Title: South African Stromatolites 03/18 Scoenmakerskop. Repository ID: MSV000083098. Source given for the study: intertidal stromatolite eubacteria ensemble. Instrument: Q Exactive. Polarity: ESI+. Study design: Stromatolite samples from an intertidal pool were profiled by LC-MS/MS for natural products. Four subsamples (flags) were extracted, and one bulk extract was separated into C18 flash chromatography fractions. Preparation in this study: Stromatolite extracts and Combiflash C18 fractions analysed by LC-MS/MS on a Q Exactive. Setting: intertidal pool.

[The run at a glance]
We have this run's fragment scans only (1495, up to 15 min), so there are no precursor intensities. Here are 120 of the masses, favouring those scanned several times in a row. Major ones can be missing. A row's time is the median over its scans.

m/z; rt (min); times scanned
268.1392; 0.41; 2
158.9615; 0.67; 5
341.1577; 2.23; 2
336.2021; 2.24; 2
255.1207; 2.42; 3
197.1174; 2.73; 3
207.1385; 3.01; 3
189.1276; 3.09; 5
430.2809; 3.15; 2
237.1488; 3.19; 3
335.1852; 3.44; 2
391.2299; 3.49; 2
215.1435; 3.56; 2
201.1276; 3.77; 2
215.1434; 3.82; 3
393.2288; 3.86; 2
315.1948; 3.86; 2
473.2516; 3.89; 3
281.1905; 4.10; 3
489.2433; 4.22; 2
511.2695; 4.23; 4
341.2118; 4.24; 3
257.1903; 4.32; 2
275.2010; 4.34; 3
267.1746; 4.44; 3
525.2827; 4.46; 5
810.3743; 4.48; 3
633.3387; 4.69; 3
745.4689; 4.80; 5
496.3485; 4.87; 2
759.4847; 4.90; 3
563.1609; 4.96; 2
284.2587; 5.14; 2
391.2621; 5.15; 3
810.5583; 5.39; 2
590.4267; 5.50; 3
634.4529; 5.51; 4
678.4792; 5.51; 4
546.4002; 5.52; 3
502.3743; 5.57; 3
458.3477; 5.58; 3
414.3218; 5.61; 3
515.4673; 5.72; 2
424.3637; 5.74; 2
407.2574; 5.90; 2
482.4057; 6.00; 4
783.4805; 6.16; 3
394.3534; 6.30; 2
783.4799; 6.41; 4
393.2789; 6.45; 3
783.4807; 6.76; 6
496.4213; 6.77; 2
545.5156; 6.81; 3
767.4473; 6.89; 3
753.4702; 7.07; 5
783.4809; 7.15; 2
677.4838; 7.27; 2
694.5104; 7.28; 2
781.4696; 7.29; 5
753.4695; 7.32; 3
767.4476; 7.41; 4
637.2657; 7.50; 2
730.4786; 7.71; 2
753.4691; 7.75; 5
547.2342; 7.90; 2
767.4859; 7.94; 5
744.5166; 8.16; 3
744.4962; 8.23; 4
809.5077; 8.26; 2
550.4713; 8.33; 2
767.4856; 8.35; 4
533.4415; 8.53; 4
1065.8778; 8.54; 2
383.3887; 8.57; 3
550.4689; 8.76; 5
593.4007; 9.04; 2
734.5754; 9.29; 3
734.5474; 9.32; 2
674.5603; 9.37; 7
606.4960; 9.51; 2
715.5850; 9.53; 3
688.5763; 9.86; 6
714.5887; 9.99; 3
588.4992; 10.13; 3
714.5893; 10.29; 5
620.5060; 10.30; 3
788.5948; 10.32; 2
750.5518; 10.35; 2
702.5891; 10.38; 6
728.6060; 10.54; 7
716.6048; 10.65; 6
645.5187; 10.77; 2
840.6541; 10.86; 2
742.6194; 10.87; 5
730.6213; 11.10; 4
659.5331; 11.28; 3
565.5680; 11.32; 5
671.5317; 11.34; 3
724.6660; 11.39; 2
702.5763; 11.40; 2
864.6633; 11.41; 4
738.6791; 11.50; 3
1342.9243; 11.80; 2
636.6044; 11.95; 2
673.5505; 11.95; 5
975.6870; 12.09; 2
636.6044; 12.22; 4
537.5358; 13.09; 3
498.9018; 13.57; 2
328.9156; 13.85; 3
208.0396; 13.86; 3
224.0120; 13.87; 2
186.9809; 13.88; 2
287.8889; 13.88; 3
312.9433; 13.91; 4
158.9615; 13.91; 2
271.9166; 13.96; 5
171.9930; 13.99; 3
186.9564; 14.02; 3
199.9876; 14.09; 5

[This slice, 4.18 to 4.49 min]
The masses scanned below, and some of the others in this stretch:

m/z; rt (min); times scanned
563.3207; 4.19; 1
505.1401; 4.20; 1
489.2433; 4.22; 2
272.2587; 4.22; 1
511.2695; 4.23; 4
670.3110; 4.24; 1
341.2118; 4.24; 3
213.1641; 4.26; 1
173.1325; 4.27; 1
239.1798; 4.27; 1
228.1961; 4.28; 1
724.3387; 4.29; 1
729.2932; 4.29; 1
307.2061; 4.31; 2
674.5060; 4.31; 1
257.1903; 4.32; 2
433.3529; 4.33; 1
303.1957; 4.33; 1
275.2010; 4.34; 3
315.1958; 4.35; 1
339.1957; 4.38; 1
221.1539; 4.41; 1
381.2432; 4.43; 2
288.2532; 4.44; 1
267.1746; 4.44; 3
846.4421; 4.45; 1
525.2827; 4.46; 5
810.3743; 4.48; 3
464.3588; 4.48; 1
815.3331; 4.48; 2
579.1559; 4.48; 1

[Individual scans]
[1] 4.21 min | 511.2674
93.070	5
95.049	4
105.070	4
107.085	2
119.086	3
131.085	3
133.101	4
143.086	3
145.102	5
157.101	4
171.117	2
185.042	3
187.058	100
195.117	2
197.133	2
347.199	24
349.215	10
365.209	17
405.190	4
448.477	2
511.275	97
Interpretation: Neutral losses: C6H10O4 to 365.209, C6H10O5 to 349.215. Small ions: 145.102 C11H13+. Ranked ion formulas (unconfirmed): C28H40NaO7+ 0.31. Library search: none.

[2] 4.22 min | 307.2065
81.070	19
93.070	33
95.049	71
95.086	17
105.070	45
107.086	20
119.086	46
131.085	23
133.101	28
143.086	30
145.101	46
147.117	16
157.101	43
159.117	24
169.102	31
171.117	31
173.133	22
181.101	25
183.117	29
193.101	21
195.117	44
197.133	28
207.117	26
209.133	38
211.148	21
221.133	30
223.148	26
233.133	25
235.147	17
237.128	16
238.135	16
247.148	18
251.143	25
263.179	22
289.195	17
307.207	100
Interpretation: Tentative composition C22H27O+.
Annotated peaks: 81.070 C6H9+ | 93.070 C7H9+ | 95.049 C6H7O+ | 95.086 C7H11+ | 105.070 C8H9+ | 107.086 C8H11+ | 119.086 C9H11+ | 131.085 C10H11+ | 133.101 C10H13+ | 143.086 C11H11+ | 145.101 C11H13+ | 147.117 C11H15+ | 157.101 C12H13+ | 159.117 C12H15+ | 169.102 C13H13+ | 171.117 C13H15+ | 173.133 C13H17+ | 181.101 C14H13+ | 183.117 C14H15+ | 193.101 C15H13+ | 195.117 C15H15+ | 197.133 C15H17+ | 207.117 C16H15+ | 209.133 C16H17+ (C6H10O lost) | 211.148 C16H19+ (C6H8O lost) | 221.133 C17H17+ (C5H10O lost) | 223.148 C17H19+ (C5H8O lost) | 233.133 C18H17+ (C4H10O lost) | 235.147 C18H19+ (C4H8O lost) | 237.128 C17H17O+ (C5H10 lost) | 238.135 C17H18O+• | 247.148 C19H19+ (C3H8O lost) | 251.143 C18H19O+ (C4H8 lost) | 263.179 C20H23+ (C2H4O lost) | 289.195 C22H25+ (H2O lost) | 307.207 precursor

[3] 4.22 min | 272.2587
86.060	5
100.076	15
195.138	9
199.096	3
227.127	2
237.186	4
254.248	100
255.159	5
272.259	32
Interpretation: Ion C16H34NO2+, likely [M+H]+ of C16H33NO2; structure open.
Candidates for C16H33NO2 [M+H]+, with the chance of each: 0.11 CCCCCCCCCCCCN1CCOC(O)C1 (in silico) | 0.89 none of these
Annotated peaks: 86.060 C4H8NO+ | 100.076 C5H10NO+ | 254.248 C16H32NO+ (H2O lost) | 272.259 precursor

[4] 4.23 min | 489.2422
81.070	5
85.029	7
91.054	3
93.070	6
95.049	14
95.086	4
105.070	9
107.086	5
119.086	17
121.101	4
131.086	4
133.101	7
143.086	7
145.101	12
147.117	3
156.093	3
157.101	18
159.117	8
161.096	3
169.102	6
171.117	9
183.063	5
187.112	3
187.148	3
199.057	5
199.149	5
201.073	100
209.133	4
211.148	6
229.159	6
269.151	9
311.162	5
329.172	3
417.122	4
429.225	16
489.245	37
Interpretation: Small ions: 171.117 C13H15+, 169.102 C13H13+, 159.117 C12H15+, 157.101 C12H13+, 145.101 C11H13+, 143.086 C11H11+, 133.101 C10H13+, 119.086 C9H11+, 105.070 C8H9+, 95.049 C6H7O+, 93.070 C7H9+, 85.029 C4H5O2+, 81.070 C6H9+. Ranked ion formulas (unconfirmed): C20H38N2NaO10+ 0.11. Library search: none.

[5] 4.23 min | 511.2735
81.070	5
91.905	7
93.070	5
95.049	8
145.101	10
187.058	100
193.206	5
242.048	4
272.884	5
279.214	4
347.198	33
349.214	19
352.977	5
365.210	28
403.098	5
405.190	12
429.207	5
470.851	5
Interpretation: Small ions: 145.101 C11H13+, 95.049 C6H7O+, 81.070 C6H9+. No confident formula. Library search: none.

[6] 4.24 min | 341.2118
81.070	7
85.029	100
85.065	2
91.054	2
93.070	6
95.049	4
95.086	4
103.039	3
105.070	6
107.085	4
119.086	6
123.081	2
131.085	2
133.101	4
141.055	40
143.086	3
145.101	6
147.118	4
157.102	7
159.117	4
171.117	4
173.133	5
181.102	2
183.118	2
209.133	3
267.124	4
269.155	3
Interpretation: Tentative composition C22H29O3+.
Annotated peaks: 81.070 C6H9+ | 85.029 C4H5O2+ | 93.070 C7H9+ | 95.086 C7H11+ | 105.070 C8H9+ | 119.086 C9H11+ | 133.101 C10H13+ | 141.055 C7H9O3+ | 145.101 C11H13+ | 157.102 C12H13+ | 173.133 C13H17+

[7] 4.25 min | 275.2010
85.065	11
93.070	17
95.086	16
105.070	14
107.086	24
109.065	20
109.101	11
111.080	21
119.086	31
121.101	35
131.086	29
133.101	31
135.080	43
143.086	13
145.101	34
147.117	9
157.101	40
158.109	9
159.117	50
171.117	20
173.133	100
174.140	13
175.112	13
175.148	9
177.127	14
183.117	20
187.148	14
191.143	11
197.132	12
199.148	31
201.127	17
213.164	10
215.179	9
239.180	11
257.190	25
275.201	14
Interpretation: Composition C18H27O2+; not identified further. Likely class: Prenol lipids.
Annotated peaks: 85.065 C5H9O+ | 93.070 C7H9+ | 95.086 C7H11+ | 105.070 C8H9+ | 107.086 C8H11+ | 109.065 C7H9O+ | 109.101 C8H13+ | 111.080 C7H11O+ | 119.086 C9H11+ | 121.101 C9H13+ | 131.086 C10H11+ | 133.101 C10H13+ | 135.080 C9H11O+ | 143.086 C11H11+ | 145.101 C11H13+ | 147.117 C11H15+ | 157.101 C12H13+ | 159.117 C12H15+ | 171.117 C13H15+ | 173.133 C13H17+ | 174.140 C13H18+• | 175.112 C12H15O+ | 175.148 C13H19+ | 177.127 C12H17O+ (C6H10O lost) | 187.148 C14H19+ (C4H8O2 lost) | 191.143 C13H19O+ (C5H8O lost) | 197.132 C15H17+ | 199.148 C15H19+ (C3H8O2 lost) | 201.127 C14H17O+ (C4H10O lost) | 213.164 C16H21+ (C2H6O2 lost) | 215.179 C16H23+ (C2H4O2 lost) | 239.180 C18H23+ (2 H2O lost) | 257.190 C18H25O+ (H2O lost) | 275.201 precursor

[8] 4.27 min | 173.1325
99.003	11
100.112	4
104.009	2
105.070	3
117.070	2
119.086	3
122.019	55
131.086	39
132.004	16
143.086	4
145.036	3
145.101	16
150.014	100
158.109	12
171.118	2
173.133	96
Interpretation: Composition C13H17+; not identified further. Much of the strong signal is not assigned to this ion.

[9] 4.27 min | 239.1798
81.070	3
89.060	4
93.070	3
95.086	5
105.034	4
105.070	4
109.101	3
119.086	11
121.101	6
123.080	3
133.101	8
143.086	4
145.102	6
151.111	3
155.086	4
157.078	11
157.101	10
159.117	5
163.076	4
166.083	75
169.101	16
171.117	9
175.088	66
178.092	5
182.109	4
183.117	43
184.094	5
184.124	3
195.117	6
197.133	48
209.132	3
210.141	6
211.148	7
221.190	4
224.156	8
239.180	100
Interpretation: Likely calcium adduct ion: CaC12H27N2+.

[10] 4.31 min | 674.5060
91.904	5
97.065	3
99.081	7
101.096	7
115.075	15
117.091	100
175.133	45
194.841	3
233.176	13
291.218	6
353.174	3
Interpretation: [M+NH4]+ of C33H68O12, probably PPG (11), CC(O)COC(C)COC(C)COC(C)COC(C)COC(C)COC(C)COC(C)COC(C)COC(C)COC(C)CO. Likely class: Organooxygen compounds.
Candidates for C33H68O12 [M+NH4]+, with the chance of each: 0.71 PPG (11), CC(O)COC(C)COC(C)COC(C)COC(C)COC(C)COC(C)COC(C)COC(C)COC(C)COC(C)CO | 0.29 none of these
Annotated peaks: 99.081 C6H11O+ | 101.096 C6H13O+ | 115.075 C6H11O2+ | 117.091 C6H13O2+ | 175.133 C9H19O3+ | 233.176 C12H25O4+ | 291.218 C15H31O5+

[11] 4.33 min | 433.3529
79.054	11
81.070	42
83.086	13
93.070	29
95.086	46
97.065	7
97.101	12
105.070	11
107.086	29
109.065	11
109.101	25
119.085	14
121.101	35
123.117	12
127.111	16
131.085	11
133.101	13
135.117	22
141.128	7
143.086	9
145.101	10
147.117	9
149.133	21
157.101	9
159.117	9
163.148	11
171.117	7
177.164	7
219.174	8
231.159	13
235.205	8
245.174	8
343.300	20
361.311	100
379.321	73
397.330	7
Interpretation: Ion C24H49O6+, likely [M+H]+ of C24H48O6; structure open.
Candidates for C24H48O6 [M+H]+, with the chance of each: 0.06 CCCCCCCC(O)C(O)CCC(O)C(O)CCCCCCCCCCC(=O)O (in silico) | 0.04 Tetrasclerol F, CCCCCCCCCC(O)C(O)CCC(O)C(O)CCCCCCCCC(=O)O | 0.90 none of these
Annotated peaks: 79.054 C6H7+ | 81.070 C6H9+ | 83.086 C6H11+ | 93.070 C7H9+ | 95.086 C7H11+ | 97.065 C6H9O+ | 97.101 C7H13+ | 105.070 C8H9+ | 107.086 C8H11+ | 109.065 C7H9O+ | 109.101 C8H13+ | 119.085 C9H11+ | 121.101 C9H13+ | 123.117 C9H15+ | 127.111 C8H15O+ | 131.085 C10H11+ | 133.101 C10H13+ | 135.117 C10H15+ | 141.128 C9H17O+ | 143.086 C11H11+ | 145.101 C11H13+ | 147.117 C11H15+ | 149.133 C11H17+ | 157.101 C12H13+ | 159.117 C12H15+ | 163.148 C12H19+ | 171.117 C13H15+ | 177.164 C13H21+ | 219.174 C15H23O+ | 231.159 C12H23O4+ | 235.205 C16H27O+ | 245.174 C13H25O4+ | 343.300 C24H39O+ | 361.311 C24H41O2+ | 379.321 C24H43O3+ (3 H2O lost)

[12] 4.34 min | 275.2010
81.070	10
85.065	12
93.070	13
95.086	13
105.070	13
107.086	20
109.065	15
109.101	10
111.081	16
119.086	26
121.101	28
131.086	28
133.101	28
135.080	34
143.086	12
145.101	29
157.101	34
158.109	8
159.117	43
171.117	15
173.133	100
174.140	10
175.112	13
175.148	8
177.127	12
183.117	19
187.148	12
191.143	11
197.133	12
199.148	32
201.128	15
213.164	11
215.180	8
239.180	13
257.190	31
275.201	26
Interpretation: Composition C18H27O2+; not identified further. Likely class: Prenol lipids.
Annotated peaks: 81.070 C6H9+ | 85.065 C5H9O+ | 93.070 C7H9+ | 95.086 C7H11+ | 105.070 C8H9+ | 107.086 C8H11+ | 109.065 C7H9O+ | 109.101 C8H13+ | 111.081 C7H11O+ | 119.086 C9H11+ | 121.101 C9H13+ | 131.086 C10H11+ | 133.101 C10H13+ | 135.080 C9H11O+ | 143.086 C11H11+ | 145.101 C11H13+ | 157.101 C12H13+ | 159.117 C12H15+ | 171.117 C13H15+ | 173.133 C13H17+ | 174.140 C13H18+• | 175.112 C12H15O+ | 175.148 C13H19+ | 177.127 C12H17O+ (C6H10O lost) | 187.148 C14H19+ (C4H8O2 lost) | 191.143 C13H19O+ (C5H8O lost) | 197.133 C15H17+ | 199.148 C15H19+ (C3H8O2 lost) | 201.128 C14H17O+ (C4H10O lost) | 213.164 C16H21+ (C2H6O2 lost) | 215.180 C16H23+ (C2H4O2 lost) | 239.180 C18H23+ (2 H2O lost) | 257.190 C18H25O+ (H2O lost) | 275.201 precursor

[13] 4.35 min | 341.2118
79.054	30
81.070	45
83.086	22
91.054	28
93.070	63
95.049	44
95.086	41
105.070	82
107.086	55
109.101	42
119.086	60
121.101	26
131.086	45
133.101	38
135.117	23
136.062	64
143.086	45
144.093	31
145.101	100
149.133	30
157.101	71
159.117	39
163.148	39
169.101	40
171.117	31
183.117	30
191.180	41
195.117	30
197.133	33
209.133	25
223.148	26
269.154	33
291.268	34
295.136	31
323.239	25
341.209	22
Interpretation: Composition C22H29O3+; not identified further.
Annotated peaks: 79.054 C6H7+ | 81.070 C6H9+ | 83.086 C6H11+ | 91.054 C7H7+ | 93.070 C7H9+ | 95.049 C6H7O+ | 95.086 C7H11+ | 105.070 C8H9+ | 107.086 C8H11+ | 109.101 C8H13+ | 119.086 C9H11+ | 121.101 C9H13+ | 131.086 C10H11+ | 133.101 C10H13+ | 135.117 C10H15+ | 143.086 C11H11+ | 144.093 C11H12+• | 145.101 C11H13+ | 149.133 C11H17+ | 157.101 C12H13+ | 159.117 C12H15+ | 163.148 C12H19+ | 169.101 C13H13+ | 171.117 C13H15+ | 183.117 C14H15+ | 191.180 C14H23+ | 195.117 C15H15+ | 197.133 C15H17+ | 209.133 C16H17+ | 223.148 C17H19+ | 269.154 C18H21O2+ (C4H8O lost) | 341.209 precursor

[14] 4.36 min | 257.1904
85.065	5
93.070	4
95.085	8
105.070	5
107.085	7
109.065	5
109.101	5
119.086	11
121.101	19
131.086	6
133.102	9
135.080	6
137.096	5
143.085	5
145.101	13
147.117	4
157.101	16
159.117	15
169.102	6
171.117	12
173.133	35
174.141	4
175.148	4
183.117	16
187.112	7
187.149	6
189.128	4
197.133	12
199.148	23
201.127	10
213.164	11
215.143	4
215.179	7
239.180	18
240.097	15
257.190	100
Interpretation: Composition C18H25O+; not identified further. Likely class: Prenol lipids.
Annotated peaks: 85.065 C5H9O+ | 93.070 C7H9+ | 95.085 C7H11+ | 105.070 C8H9+ | 107.085 C8H11+ | 109.065 C7H9O+ | 109.101 C8H13+ | 119.086 C9H11+ | 121.101 C9H13+ | 131.086 C10H11+ | 133.102 C10H13+ | 135.080 C9H11O+ | 137.096 C9H13O+ | 143.085 C11H11+ | 145.101 C11H13+ | 147.117 C11H15+ | 157.101 C12H13+ | 159.117 C12H15+ (C6H10O lost) | 169.102 C13H13+ (C5H12O lost) | 171.117 C13H15+ (C5H10O lost) | 173.133 C13H17+ (C5H8O lost) | 174.141 C13H18+• | 175.148 C13H19+ (C5H6O lost) | 183.117 C14H15+ (C4H10O lost) | 187.112 C13H15O+ (C5H10 lost) | 187.149 C14H19+ (C4H6O lost) | 189.128 C13H17O+ (C5H8 lost) | 197.133 C15H17+ (C3H8O lost) | 199.148 C15H19+ (C3H6O lost) | 201.127 C14H17O+ (C4H8 lost) | 213.164 C16H21+ (C2H4O lost) | 215.143 C15H19O+ (C3H6 lost) | 215.179 C16H23+ (C2H2O lost) | 239.180 C18H23+ (H2O lost) | 257.190 precursor

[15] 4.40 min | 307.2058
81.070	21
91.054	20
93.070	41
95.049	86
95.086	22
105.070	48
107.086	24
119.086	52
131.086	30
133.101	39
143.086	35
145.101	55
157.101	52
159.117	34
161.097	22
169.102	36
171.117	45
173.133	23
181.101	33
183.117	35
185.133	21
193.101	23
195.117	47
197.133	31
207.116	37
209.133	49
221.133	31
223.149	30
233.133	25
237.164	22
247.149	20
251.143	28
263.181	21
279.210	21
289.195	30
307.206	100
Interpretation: Tentative composition C22H27O+.
Annotated peaks: 81.070 C6H9+ | 91.054 C7H7+ | 93.070 C7H9+ | 95.049 C6H7O+ | 95.086 C7H11+ | 105.070 C8H9+ | 107.086 C8H11+ | 119.086 C9H11+ | 131.086 C10H11+ | 133.101 C10H13+ | 143.086 C11H11+ | 145.101 C11H13+ | 157.101 C12H13+ | 159.117 C12H15+ | 161.097 C11H13O+ | 169.102 C13H13+ | 171.117 C13H15+ | 173.133 C13H17+ | 181.101 C14H13+ | 183.117 C14H15+ | 185.133 C14H17+ | 193.101 C15H13+ | 195.117 C15H15+ | 197.133 C15H17+ | 207.116 C16H15+ | 209.133 C16H17+ (C6H10O lost) | 221.133 C17H17+ (C5H10O lost) | 223.149 C17H19+ (C5H8O lost) | 233.133 C18H17+ (C4H10O lost) | 237.164 C18H21+ (C4H6O lost) | 247.149 C19H19+ (C3H8O lost) | 251.143 C18H19O+ (C4H8 lost) | 263.181 C20H23+ (C2H4O lost) | 279.210 C21H27+ (CO lost) | 289.195 C22H25+ (H2O lost) | 307.206 precursor

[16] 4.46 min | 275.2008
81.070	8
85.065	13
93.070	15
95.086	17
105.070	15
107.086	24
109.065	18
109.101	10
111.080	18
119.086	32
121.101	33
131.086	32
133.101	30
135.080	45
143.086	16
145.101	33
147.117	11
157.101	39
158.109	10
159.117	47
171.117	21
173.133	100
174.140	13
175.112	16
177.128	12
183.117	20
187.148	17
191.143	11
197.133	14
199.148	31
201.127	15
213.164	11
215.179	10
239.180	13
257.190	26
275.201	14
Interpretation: Composition C18H27O2+; not identified further. Likely class: Prenol lipids.
Annotated peaks: 81.070 C6H9+ | 85.065 C5H9O+ | 93.070 C7H9+ | 95.086 C7H11+ | 105.070 C8H9+ | 107.086 C8H11+ | 109.065 C7H9O+ | 109.101 C8H13+ | 111.080 C7H11O+ | 119.086 C9H11+ | 121.101 C9H13+ | 131.086 C10H11+ | 133.101 C10H13+ | 135.080 C9H11O+ | 143.086 C11H11+ | 145.101 C11H13+ | 147.117 C11H15+ | 157.101 C12H13+ | 159.117 C12H15+ | 171.117 C13H15+ | 173.133 C13H17+ | 174.140 C13H18+• | 175.112 C12H15O+ | 177.128 C12H17O+ (C6H10O lost) | 187.148 C14H19+ (C4H8O2 lost) | 191.143 C13H19O+ (C5H8O lost) | 197.133 C15H17+ | 199.148 C15H19+ (C3H8O2 lost) | 201.127 C14H17O+ (C4H10O lost) | 213.164 C16H21+ (C2H6O2 lost) | 215.179 C16H23+ (C2H4O2 lost) | 239.180 C18H23+ (2 H2O lost) | 257.190 C18H25O+ (H2O lost) | 275.201 precursor

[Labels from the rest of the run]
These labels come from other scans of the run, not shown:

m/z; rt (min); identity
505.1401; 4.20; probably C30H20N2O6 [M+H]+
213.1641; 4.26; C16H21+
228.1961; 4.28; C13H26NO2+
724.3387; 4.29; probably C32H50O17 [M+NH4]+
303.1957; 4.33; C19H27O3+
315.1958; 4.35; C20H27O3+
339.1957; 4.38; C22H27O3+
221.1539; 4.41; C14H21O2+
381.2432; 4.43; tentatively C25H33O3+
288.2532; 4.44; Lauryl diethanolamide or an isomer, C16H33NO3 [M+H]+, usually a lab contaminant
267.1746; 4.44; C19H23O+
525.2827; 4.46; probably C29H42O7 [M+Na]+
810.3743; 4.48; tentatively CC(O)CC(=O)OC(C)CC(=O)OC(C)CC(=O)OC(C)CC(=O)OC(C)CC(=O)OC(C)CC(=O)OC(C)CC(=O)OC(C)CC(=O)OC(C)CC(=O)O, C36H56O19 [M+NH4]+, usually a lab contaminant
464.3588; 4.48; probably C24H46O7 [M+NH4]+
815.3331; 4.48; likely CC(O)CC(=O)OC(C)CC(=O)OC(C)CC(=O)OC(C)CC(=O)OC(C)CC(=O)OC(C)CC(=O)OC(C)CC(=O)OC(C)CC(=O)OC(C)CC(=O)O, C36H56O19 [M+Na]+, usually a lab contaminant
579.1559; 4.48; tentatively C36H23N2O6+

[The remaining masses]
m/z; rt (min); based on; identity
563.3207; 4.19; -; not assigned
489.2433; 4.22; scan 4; not assigned
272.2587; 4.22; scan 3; probably C16H33NO2 [M+H]+
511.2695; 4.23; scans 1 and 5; not assigned
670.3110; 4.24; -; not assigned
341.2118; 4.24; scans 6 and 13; tentatively C22H29O3+
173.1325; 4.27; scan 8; probably C13H17+ (the spectrum may be mixed)
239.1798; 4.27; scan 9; probably a calcium adduct ion
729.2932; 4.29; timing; probably [M+Na]+ of the molecule that gives 724.3387 (C32H50O17)
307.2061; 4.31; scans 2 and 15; tentatively C22H27O+
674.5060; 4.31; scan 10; likely PPG (11), C33H68O12 [M+NH4]+, usually a lab contaminant
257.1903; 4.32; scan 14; C18H25O+
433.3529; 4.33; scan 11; probably C24H48O6 [M+H]+
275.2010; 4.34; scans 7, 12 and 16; C18H27O2+
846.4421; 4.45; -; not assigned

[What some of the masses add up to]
- At 4.29 min, 2 masses probably come from one molecule, C32H50O17: 724.3387 [M+NH4]+ and 729.2932 [M+Na]+.